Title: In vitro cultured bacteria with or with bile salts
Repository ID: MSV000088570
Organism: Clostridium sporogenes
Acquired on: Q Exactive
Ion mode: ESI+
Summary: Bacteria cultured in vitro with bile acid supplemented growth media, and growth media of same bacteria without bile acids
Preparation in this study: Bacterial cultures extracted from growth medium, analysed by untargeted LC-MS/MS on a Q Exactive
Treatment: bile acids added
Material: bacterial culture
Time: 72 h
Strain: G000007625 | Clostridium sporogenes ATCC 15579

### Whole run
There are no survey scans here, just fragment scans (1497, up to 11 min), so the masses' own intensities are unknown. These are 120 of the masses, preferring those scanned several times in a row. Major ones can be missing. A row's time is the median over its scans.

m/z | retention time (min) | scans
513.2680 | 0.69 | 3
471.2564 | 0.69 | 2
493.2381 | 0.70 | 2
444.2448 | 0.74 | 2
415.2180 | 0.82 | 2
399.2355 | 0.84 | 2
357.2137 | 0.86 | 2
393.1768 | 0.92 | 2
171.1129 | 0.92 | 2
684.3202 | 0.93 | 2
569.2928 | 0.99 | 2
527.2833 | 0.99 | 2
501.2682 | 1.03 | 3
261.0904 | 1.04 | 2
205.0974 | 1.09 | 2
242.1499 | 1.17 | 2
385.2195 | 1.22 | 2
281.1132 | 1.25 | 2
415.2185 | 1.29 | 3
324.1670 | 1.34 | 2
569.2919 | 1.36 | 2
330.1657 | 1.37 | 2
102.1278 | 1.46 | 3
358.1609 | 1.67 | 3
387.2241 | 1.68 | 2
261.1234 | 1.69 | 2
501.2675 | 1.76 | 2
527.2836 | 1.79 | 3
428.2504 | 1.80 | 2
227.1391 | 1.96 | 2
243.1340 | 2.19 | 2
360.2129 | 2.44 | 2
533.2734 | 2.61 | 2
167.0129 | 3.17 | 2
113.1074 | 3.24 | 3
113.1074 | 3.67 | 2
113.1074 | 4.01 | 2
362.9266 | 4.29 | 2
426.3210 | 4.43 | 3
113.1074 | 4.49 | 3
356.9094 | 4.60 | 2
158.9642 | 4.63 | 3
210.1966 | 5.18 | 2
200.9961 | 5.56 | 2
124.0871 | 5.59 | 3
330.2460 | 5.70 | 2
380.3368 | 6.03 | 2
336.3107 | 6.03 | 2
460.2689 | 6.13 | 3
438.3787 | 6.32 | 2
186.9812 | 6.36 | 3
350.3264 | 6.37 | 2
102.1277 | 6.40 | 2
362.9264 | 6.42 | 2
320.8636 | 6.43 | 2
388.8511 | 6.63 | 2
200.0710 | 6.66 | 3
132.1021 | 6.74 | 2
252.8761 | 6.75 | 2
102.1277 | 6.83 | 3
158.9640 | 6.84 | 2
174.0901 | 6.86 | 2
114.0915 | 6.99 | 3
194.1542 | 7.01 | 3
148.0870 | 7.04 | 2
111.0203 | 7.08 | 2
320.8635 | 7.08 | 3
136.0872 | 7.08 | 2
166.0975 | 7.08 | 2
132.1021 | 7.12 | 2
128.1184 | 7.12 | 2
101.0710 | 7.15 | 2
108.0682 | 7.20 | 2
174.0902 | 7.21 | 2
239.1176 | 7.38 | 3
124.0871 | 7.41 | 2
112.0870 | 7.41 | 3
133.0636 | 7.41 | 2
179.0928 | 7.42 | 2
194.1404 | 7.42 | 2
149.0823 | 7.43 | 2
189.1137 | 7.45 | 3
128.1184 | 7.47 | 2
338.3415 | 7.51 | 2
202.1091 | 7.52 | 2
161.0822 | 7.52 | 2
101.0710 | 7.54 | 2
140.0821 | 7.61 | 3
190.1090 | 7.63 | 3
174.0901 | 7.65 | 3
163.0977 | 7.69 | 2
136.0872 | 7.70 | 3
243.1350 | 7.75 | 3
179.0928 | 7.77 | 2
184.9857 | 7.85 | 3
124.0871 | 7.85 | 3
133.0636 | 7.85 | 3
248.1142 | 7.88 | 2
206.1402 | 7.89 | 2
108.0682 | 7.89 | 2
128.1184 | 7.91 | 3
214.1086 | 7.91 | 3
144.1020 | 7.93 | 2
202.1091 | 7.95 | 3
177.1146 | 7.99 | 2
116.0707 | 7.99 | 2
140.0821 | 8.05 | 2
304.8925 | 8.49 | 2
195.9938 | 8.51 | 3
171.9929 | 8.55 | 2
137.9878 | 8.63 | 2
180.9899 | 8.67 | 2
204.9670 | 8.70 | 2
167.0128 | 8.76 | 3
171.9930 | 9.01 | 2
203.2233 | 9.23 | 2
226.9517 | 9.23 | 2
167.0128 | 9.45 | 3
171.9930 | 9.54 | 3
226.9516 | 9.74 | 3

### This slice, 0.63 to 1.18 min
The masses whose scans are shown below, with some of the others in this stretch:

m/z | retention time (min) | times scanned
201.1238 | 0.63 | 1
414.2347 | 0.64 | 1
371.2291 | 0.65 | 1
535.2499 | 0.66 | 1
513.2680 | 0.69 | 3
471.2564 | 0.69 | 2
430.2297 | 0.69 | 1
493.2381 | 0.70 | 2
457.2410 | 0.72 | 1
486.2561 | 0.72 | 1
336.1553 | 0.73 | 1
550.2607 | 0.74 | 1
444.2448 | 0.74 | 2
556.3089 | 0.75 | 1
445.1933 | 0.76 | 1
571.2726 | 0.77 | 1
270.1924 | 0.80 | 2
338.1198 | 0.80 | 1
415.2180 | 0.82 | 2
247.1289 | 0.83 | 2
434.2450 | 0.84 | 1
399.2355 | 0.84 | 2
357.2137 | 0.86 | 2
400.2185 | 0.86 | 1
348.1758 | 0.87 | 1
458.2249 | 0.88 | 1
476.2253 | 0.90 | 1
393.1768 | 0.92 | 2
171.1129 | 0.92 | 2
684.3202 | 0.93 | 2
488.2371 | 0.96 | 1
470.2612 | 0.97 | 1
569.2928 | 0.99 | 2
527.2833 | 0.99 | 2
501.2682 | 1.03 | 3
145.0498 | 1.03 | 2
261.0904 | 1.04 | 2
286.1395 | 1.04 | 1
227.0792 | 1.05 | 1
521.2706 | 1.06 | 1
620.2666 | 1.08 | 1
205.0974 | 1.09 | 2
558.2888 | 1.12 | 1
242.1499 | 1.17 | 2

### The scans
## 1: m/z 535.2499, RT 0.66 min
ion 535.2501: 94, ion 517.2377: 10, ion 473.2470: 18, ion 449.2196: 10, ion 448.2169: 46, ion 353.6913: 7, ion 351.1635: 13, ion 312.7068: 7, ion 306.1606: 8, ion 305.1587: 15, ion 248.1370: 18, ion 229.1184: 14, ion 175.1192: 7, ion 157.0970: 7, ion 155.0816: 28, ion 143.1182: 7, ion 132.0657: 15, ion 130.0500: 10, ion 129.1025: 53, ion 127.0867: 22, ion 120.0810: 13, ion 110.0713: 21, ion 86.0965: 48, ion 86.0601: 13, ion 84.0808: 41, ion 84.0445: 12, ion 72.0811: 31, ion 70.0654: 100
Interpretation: C22H36N6NaO8+; most likely C22H36N6O8 as [M+Na]+. No structure assigned. Another ion of the same compound would help confirm this. Estimated probability 0.72.

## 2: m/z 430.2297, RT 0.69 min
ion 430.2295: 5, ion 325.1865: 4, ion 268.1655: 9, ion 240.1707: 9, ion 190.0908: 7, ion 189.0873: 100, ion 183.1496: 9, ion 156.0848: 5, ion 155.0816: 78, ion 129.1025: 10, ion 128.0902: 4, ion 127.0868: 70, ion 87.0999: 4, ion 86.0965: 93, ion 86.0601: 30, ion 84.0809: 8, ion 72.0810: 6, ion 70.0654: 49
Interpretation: Assigned product ions: 189.0873 C7H13N2O4+, 86.0965 C5H12N+. C18H32N5O7+; most likely C18H31N5O7 as [M+H]+. No structure assigned. Estimated probability 0.73.
Possible structures for C18H31N5O7 [M+H]+ (probability): CC(C)CC(NC(=O)C1CCCN1C(=O)CN)C(=O)NCC(=O)NC(CO)C(=O)O: 7%; CCC(C)C(NC(=O)C1CCCN1C(=O)CN)C(=O)NCC(=O)NC(CO)C(=O)O: 4%; other: 89%

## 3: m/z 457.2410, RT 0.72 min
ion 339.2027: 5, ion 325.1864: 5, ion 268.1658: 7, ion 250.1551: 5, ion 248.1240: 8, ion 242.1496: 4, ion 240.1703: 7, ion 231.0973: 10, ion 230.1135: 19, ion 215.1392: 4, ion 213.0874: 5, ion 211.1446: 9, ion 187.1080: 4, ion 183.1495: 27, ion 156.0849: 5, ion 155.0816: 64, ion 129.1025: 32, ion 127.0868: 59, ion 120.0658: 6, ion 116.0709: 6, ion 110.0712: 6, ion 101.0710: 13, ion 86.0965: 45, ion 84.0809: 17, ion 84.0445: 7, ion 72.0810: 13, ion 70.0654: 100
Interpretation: Ion formula probably C19H33N6O7+. The call may need more than this one scan. Estimated probability 0.56.

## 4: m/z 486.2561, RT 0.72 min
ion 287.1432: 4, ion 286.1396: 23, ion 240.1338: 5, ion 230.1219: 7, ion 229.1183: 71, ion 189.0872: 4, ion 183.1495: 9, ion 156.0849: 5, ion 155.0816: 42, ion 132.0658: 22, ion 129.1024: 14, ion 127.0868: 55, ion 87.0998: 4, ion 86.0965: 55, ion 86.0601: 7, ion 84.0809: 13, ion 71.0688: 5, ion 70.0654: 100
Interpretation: Assigned ions: 229.1183 C10H17N2O4+, 70.0654 C4H8N+. Ion formula probably C21H36N5O8+. Estimated probability 0.80. Likely class: Polypeptides.

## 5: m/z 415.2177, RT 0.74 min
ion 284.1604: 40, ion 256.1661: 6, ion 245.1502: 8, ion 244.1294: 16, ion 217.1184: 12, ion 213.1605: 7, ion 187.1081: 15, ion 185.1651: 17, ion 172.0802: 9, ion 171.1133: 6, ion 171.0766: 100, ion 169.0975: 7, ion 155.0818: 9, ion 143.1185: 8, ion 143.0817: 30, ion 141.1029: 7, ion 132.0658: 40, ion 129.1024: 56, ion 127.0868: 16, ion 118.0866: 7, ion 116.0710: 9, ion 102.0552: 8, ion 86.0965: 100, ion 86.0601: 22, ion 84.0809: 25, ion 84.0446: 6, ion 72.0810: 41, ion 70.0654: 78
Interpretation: Fragment formulas: 171.0766 C7H11N2O3+, 86.0965 C5H12N+, 70.0654 C4H8N+. C18H31N4O7+; most likely C18H30N4O7 as [M+H]+. No structure assigned. Estimated probability 0.99. Likely class: Carboxylic acids and derivatives.

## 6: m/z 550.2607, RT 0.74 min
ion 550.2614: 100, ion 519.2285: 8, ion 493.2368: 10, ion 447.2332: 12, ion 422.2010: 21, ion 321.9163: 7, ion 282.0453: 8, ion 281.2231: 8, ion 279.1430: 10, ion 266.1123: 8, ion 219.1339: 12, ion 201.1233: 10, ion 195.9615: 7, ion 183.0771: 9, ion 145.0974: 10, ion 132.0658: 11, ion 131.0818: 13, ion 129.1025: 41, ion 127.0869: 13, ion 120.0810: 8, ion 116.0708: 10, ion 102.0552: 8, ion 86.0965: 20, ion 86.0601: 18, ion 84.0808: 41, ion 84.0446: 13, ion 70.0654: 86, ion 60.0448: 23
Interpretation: C22H37N7NaO8+; most likely C22H37N7O8 as [M+Na]+. No structure assigned. Another ion of the same compound would help confirm this. Estimated probability 0.89.

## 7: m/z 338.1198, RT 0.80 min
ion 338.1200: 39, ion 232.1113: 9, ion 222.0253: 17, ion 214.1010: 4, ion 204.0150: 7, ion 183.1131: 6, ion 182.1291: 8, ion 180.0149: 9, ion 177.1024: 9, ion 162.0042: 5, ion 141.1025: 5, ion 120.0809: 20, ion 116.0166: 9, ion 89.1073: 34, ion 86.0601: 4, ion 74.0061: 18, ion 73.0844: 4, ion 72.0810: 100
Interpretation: Fragment formulas: 120.0809 C8H10N+, 89.1073 C4H13N2+, 72.0810 C4H10N+. Ion formula probably C12H24N3O4S2+. Estimated probability 0.59.

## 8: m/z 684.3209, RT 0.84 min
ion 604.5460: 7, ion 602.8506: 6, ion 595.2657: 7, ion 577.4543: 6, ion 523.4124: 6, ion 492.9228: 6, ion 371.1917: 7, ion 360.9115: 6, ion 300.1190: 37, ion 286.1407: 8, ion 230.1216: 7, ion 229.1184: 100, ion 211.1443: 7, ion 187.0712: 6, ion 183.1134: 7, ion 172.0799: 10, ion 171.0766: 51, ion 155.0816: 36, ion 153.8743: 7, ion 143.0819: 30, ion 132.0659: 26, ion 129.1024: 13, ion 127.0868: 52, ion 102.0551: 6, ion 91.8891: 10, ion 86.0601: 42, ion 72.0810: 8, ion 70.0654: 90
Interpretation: C29H46N7O12+; most likely C29H45N7O12 as [M+H]+. No structure assigned. Estimated probability 0.96. Likely class: Polypeptides.

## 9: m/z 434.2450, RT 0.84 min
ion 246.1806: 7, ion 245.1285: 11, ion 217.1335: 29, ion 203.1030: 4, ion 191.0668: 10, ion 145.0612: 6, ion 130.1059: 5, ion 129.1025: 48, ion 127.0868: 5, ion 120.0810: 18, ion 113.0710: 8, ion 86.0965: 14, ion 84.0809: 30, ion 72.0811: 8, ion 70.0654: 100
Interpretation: Small ions: 129.1025 C6H13N2O+, 120.0810 C8H10N+, 86.0965 C5H12N+, 84.0809 C5H10N+, 70.0654 C4H8N+. Commonly read as 120.0810 (phenylalanine immonium), 84.0809 (lysine or pipecolate immonium), 70.0654 (proline immonium), though other structures fit. Ranked ion formulas (unconfirmed): C26H32N3O3+, score 0.14. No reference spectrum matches.

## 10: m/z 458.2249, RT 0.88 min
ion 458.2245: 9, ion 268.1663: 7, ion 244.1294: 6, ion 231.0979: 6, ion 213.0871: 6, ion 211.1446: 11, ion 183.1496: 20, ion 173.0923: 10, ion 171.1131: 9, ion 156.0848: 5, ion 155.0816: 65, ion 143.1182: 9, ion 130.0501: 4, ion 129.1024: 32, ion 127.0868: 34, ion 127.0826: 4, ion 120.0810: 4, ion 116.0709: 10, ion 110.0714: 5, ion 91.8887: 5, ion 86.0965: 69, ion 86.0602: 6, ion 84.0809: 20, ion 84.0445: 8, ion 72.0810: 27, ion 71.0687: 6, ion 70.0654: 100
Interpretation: Ion formula probably C19H32N5O8+. A better scan would help confirm this. Estimated probability 0.73.

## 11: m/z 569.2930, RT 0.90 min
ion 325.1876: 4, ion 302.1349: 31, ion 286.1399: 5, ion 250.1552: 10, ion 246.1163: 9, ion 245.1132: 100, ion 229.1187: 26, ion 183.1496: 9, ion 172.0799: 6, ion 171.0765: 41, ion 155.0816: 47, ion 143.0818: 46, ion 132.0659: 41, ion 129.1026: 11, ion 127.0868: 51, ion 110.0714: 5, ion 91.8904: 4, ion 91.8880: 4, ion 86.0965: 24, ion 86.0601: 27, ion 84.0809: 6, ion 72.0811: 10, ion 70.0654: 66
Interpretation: Fragments: 245.1132 C10H17N2O5+, 127.0868 C6H11N2O+, 70.0654 C4H8N+. C25H41N6O9+; most likely C25H40N6O9 as [M+H]+. No structure assigned. Estimated probability 0.99. Likely class: Polypeptides.

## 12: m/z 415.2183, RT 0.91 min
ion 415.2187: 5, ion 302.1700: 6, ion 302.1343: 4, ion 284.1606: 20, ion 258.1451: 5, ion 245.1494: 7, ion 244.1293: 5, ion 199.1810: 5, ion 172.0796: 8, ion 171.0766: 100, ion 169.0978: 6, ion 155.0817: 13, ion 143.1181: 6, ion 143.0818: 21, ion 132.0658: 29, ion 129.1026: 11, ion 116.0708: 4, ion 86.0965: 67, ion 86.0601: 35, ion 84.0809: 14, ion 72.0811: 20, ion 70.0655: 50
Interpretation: Assigned product ions: 171.0766 C7H11N2O3+, 86.0965 C5H12N+. C18H31N4O7+; most likely C18H30N4O7 as [M+H]+. No structure assigned. Estimated probability 1.00.

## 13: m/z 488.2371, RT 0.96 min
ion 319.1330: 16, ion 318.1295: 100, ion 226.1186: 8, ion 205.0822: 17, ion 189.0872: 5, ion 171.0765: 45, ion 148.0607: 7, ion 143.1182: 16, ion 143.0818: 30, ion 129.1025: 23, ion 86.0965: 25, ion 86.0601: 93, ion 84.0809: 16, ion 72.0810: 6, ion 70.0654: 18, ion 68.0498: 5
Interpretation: Assigned ions: 318.1295 C12H20N3O7+, 171.0765 C7H11N2O3+, 143.0818 C6H11N2O2+, 129.1025 C6H13N2O+, 86.0965 C5H12N+, 86.0601 C4H8NO+. [M+H]+ of C20H33N5O9; a weak lead is CC(C)CC(NC(=O)CN)C(=O)N1CC(O)CC1C(=O)NCC(=O)NC(CCC(=O)O)C(=O)O or something close to it. Estimated probability 0.51.
Possible structures for C20H33N5O9 [M+H]+ (probability): CC(C)CC(NC(=O)CN)C(=O)N1CC(O)CC1C(=O)NCC(=O)NC(CCC(=O)O)C(=O)O: 41%; CCC(C)C(NC(=O)CN)C(=O)N1CC(O)CC1C(=O)NCC(=O)NC(CCC(=O)O)C(=O)O (in silico): 4%; other: 55%

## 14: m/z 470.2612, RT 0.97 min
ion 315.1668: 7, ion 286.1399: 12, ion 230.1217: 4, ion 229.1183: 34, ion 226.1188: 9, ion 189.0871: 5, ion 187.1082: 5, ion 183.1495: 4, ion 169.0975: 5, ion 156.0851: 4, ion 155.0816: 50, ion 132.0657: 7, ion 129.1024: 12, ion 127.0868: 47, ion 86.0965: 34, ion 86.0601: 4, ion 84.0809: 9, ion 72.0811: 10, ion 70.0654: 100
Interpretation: Fragments: 155.0816 C7H11N2O2+, 127.0868 C6H11N2O+, 70.0654 C4H8N+. C21H36N5O7+; most likely C21H35N5O7 as [M+H]+. No structure assigned. Estimated probability 0.80.

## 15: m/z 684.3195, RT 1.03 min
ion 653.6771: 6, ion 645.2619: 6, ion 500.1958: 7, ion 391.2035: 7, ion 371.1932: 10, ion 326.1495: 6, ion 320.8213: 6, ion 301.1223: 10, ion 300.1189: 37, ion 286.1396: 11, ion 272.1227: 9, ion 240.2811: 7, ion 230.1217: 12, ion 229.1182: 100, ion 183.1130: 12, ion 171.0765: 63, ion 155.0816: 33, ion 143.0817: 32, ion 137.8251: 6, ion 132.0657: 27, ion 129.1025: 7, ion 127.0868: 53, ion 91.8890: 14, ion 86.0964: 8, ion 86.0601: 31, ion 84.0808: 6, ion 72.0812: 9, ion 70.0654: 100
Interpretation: Fragment formulas: 300.1189 C12H18N3O6+, 229.1182 C10H17N2O4+, 171.0765 C7H11N2O3+, 155.0816 C7H11N2O2+, 127.0868 C6H11N2O+, 70.0654 C4H8N+. C29H46N7O12+; most likely C29H45N7O12 as [M+H]+. No structure assigned. Estimated probability 0.97. Likely class: Polypeptides.

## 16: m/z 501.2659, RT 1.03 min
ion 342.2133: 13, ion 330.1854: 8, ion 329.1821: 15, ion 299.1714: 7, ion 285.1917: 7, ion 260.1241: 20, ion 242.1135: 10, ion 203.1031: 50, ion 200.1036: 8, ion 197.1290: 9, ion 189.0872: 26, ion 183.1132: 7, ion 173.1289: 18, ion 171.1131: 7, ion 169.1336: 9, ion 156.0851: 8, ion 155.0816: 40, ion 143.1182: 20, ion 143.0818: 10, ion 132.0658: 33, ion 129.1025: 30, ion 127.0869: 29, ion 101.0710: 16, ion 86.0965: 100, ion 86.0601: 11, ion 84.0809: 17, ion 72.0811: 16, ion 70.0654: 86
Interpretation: Small ions: 155.0816 C7H11N2O2+, 132.0658 C5H10NO3+, 129.1025 C6H13N2O+, 86.0965 C5H12N+, 70.0654 C4H8N+. Commonly read as 86.0965 (leucine or isoleucine immonium), 70.0654 (proline immonium), though other structures fit. Formula: undetermined. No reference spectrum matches.

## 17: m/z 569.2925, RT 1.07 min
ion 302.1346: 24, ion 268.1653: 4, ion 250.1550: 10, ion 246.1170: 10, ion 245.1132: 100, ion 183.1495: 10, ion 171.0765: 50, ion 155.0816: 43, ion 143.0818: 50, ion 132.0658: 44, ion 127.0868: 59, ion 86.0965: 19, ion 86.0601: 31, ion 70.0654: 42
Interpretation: Ion formula probably C25H41N6O9+. Estimated probability 0.65.
Possible structures for C25H40N6O9 [M+H]+ (probability): CC(C)CC(NC(=O)C1CCCN1C(=O)CN)C(=O)NCC(=O)N1CC(O)CC1C(=O)N1CC(O)CC1C(=O)O (in silico): 14%; other: 86%

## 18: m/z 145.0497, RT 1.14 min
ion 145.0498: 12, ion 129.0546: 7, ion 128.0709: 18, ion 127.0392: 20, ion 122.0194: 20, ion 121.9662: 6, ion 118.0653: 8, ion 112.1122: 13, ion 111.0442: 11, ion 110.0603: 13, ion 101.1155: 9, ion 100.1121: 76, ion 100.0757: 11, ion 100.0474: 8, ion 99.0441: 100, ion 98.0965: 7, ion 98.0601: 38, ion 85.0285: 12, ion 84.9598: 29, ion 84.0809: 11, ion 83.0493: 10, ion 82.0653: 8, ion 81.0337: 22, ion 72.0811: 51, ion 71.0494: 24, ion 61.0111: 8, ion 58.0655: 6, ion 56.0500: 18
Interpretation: Neutral losses: H2O to 127.0392, CH2O2 to 99.0441, CH2O2 + H2O to 81.0337, C2H2O3 to 71.0494. Small ions: 127.0392 C6H7O3+, 110.0603 C6H8NO+, 99.0441 C5H7O2+, 81.0337 C5H5O+, 71.0494 C4H7O+. Formula: undetermined. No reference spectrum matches.

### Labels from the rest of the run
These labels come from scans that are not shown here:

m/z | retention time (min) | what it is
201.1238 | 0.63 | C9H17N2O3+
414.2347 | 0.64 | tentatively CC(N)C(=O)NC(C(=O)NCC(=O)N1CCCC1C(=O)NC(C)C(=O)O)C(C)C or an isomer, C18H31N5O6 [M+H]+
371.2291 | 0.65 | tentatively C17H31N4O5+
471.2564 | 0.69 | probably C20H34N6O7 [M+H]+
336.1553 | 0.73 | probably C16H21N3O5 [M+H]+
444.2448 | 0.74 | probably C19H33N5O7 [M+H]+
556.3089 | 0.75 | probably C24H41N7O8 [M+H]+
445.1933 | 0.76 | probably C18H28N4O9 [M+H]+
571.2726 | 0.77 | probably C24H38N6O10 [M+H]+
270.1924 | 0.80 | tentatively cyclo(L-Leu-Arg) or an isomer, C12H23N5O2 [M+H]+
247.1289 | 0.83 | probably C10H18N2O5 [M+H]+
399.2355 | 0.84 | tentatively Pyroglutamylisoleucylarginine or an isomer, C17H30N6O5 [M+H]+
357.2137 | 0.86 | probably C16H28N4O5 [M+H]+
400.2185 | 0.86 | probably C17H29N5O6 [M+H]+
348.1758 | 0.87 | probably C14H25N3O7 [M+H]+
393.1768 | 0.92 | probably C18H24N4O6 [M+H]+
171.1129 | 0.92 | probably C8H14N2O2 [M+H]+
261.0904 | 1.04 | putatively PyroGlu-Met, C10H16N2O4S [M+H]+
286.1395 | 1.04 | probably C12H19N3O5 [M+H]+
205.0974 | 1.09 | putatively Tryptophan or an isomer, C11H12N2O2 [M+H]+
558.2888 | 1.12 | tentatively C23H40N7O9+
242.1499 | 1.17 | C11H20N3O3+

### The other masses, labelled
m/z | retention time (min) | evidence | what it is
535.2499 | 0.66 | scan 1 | probably C22H36N6O8 [M+Na]+
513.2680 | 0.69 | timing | probably [M+H]+ of the molecule that gives 535.2499 (C22H36N6O8)
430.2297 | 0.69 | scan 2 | probably C18H31N5O7 [M+H]+
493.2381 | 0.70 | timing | probably [M+Na]+ of the molecule that gives 471.2564 (C20H34N6O7)
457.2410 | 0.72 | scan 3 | tentatively C19H33N6O7+
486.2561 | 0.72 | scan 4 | tentatively C21H36N5O8+
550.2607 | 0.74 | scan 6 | probably C22H37N7O8 [M+Na]+
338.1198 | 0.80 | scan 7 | tentatively C12H24N3O4S2+
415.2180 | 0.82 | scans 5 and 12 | probably C18H30N4O7 [M+H]+
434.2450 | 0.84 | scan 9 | unassigned
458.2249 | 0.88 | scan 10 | tentatively C19H32N5O8+
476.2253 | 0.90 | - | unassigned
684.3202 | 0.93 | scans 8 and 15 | probably C29H45N7O12 [M+H]+
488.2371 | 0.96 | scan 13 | tentatively CC(C)CC(NC(=O)CN)C(=O)N1CC(O)CC1C(=O)NCC(=O)NC(CCC(=O)O)C(=O)O or an isomer, C20H33N5O9 [M+H]+
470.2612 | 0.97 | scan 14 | probably C21H35N5O7 [M+H]+
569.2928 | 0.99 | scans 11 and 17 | probably C25H40N6O9 [M+H]+
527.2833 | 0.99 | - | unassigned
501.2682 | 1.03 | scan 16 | unassigned
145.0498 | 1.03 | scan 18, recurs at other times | unassigned (perhaps background, or a peak's tail)
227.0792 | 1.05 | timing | probably [M+Na]+ of the molecule that gives 205.0974 (putatively Tryptophan or an isomer)
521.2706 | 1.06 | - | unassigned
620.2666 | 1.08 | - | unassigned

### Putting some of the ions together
- At 0.66 min, 2 masses probably come from one molecule, C22H36N6O8: 535.2499 [M+Na]+ and 513.2680 [M+H]+.
- At 0.69 min, 2 masses probably come from one molecule, C20H34N6O7: 471.2564 [M+H]+ and 493.2381 [M+Na]+.
- At 1.09 min, 2 masses probably come from one molecule, putatively Tryptophan or an isomer (C11H12N2O2): 205.0974 [M+H]+ and 227.0792 [M+Na]+.